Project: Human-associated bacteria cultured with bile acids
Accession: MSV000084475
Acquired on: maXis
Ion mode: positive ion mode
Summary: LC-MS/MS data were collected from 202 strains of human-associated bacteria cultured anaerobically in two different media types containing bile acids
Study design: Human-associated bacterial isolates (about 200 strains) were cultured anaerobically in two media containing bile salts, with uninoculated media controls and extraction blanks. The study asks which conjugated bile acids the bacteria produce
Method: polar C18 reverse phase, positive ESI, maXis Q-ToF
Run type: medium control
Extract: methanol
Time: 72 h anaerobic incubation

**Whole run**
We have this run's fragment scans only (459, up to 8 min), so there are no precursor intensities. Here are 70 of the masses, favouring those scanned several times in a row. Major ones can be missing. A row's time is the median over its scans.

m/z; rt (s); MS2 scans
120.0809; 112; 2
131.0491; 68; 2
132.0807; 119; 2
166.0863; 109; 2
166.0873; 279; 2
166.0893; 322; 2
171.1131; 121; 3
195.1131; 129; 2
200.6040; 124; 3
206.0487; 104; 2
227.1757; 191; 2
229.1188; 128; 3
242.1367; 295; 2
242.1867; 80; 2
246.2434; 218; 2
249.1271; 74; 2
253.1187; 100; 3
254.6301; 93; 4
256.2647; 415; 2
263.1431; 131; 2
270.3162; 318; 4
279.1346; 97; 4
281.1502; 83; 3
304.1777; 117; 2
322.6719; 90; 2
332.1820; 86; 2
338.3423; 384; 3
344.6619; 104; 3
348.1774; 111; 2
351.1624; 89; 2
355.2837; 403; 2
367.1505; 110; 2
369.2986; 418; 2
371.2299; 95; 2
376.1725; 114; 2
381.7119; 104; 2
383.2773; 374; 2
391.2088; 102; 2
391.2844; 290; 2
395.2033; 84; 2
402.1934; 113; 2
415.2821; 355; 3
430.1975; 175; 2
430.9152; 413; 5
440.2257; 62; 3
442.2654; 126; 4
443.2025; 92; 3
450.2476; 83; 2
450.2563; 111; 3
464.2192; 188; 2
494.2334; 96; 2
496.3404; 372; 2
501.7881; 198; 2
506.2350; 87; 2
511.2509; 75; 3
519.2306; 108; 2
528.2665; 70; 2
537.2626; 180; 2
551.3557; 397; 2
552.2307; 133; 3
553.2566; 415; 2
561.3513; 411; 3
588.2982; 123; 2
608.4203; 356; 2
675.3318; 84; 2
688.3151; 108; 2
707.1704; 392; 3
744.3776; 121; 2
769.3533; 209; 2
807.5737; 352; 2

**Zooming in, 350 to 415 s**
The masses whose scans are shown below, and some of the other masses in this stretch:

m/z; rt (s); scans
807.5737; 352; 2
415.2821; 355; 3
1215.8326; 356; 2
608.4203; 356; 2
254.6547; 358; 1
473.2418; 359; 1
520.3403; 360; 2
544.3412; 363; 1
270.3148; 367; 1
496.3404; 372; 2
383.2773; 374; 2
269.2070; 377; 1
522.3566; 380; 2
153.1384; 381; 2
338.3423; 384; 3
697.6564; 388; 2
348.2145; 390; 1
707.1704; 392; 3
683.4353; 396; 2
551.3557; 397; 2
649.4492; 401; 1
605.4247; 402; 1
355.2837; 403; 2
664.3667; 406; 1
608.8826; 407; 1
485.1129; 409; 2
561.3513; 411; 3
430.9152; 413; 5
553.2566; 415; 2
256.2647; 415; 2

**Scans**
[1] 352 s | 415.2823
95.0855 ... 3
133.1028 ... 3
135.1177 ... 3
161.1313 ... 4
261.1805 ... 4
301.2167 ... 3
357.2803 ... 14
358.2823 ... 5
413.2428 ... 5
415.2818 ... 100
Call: [M+Na]+ of C24H40O4; probably ChenoDeoxyCholic acid, CC(CCC(=O)O)C1CCC2C3C(O)CC4CC(O)CCC4(C)C3CCC12C or a near isomer. Estimated probability 0.90.
Peaks:
- m/z 95.0855 C7H11+
- m/z 135.1177 C10H15+
- m/z 301.2167 C20H29O2+
- m/z 357.2803 C24H37O2+
- m/z 415.2818 precursor

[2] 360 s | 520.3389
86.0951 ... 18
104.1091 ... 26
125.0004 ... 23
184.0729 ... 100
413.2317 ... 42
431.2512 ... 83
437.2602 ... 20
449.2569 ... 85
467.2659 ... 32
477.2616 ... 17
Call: The ion is C26H51NO7P+. This scan alone may not settle the call. Much of the strong signal is not assigned to this ion.

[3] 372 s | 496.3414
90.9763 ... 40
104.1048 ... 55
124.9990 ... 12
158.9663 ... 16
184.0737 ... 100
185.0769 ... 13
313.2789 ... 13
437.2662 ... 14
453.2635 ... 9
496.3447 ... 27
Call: The ion is C24H51NO7P+.

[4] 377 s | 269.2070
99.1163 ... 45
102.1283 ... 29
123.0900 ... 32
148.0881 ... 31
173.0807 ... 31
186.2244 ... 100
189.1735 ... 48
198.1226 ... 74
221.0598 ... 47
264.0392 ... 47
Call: Small ions: 102.1283 C6H16N+, 99.1163 C7H15+. No confident formula. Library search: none.

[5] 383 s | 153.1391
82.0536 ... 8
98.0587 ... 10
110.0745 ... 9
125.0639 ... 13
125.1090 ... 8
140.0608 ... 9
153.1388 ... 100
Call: Ion formula probably C9H17N2+.

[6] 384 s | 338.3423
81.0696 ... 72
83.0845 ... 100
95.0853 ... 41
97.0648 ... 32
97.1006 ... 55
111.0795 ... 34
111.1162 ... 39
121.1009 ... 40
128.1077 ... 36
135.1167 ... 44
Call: The ion is C22H44NO+. Estimated probability 1.00. Class: Fatty Acyls.
Peaks:
- m/z 81.0696 C6H9+
- m/z 95.0853 C7H11+
- m/z 97.0648 C6H9O+
- m/z 97.1006 C7H13+
- m/z 111.0795 C7H11O+
- m/z 111.1162 C8H15+
- m/z 121.1009 C9H13+
- m/z 128.1077 C7H14NO+
- m/z 135.1167 C10H15+

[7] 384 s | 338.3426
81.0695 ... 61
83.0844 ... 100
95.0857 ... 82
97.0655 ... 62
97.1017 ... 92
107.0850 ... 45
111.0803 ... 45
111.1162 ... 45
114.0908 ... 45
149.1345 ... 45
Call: Tentatively the lipid FA 22:1 amide (C22H43NO, [M+H]+). Estimated probability 0.54.
Peaks:
- m/z 81.0695 C6H9+
- m/z 95.0857 C7H11+
- m/z 97.0655 C6H9O+
- m/z 97.1017 C7H13+
- m/z 107.0850 C8H11+
- m/z 111.0803 C7H11O+
- m/z 111.1162 C8H15+
- m/z 114.0908 C6H12NO+

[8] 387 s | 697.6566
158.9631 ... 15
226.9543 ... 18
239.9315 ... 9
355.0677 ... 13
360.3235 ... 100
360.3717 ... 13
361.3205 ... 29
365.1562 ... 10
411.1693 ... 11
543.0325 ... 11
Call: Appears at about the same time as scan 7, and the two masses fit one molecule, C22H43NO, as [M+H]+ there and [2M+Na]+ here. So this ion is probably C44H86N2NaO2+.
Peaks:
- m/z 360.3235 C22H43NNaO+

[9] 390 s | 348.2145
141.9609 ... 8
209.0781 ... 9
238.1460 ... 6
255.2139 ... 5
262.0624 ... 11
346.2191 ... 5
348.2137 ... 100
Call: Ion formula probably C18H31NNaO4+.

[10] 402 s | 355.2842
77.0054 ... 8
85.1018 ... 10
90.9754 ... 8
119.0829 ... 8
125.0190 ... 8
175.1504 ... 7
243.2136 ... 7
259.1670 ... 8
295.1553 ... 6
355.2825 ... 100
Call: Ion formula probably C21H39O4+.

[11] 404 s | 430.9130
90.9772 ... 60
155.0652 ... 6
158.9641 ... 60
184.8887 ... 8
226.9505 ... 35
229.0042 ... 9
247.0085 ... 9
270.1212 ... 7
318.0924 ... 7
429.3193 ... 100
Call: Reads as salt cluster ion. Estimated probability 0.80.

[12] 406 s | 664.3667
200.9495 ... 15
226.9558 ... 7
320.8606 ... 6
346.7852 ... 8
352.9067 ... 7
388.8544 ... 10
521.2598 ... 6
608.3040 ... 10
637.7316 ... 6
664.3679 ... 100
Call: Neutral losses: C4H8 to 608.3040. No confident formula. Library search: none.

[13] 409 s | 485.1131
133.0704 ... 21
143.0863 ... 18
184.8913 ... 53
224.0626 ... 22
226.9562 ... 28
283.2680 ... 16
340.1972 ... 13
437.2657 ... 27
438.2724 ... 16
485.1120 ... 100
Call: The ion is C23H21F3N2NaO3S+. Another ion of the same compound would help confirm this.

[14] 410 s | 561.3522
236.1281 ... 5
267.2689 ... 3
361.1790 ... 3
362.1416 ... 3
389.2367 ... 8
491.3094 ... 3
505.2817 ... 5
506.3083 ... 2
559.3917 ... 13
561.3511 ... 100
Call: Ion formula probably C29H50N2NaO7+. This scan alone may not settle the call.

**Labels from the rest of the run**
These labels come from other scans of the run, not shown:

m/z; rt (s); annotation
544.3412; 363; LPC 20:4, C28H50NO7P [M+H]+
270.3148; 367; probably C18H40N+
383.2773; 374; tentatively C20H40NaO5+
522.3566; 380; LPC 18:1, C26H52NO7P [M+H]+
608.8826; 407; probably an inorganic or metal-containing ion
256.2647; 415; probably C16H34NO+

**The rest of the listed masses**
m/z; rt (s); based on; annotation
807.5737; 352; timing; probably [2M+Na]+ of the molecule that gives 415.2821 (likely ChenoDeoxyCholic acid or an isomer)
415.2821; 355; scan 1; likely ChenoDeoxyCholic acid or an isomer, C24H40O4 [M+Na]+
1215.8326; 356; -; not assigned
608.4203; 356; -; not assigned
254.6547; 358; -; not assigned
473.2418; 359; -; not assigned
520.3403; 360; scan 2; probably C26H51NO7P+ (the spectrum may be mixed)
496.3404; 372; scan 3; probably C24H51NO7P+
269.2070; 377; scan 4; not assigned
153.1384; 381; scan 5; tentatively C9H17N2+
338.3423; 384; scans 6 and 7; tentatively FA 22:1 amide, C22H43NO [M+H]+, usually a lab contaminant
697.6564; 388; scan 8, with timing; probably [2M+Na]+ of the molecule that gives 338.3423 (tentatively FA 22:1 amide), usually a lab contaminant
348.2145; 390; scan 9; tentatively C18H31NNaO4+
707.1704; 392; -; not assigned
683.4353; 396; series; likely a PEG-type polymer or detergent, one of a series 44.026 Da apart in neutral mass
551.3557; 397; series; likely a PEG-type polymer or detergent, one of a series 44.026 Da apart in neutral mass
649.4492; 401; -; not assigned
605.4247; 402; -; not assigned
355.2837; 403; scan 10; tentatively C21H39O4+
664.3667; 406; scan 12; not assigned
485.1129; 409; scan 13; probably C23H21F3N2NaO3S+
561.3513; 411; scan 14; tentatively C29H50N2NaO7+
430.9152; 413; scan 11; probably a salt cluster ion
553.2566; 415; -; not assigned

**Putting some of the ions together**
- At 355 s, 2 masses probably come from one molecule, likely ChenoDeoxyCholic acid or an isomer (C24H40O4): 415.2821 [M+Na]+ and 807.5737 [2M+Na]+.
- At 384 s, 2 masses probably come from one molecule, tentatively FA 22:1 amide (C22H43NO), usually a lab contaminant: 338.3423 [M+H]+ and 697.6564 [2M+Na]+.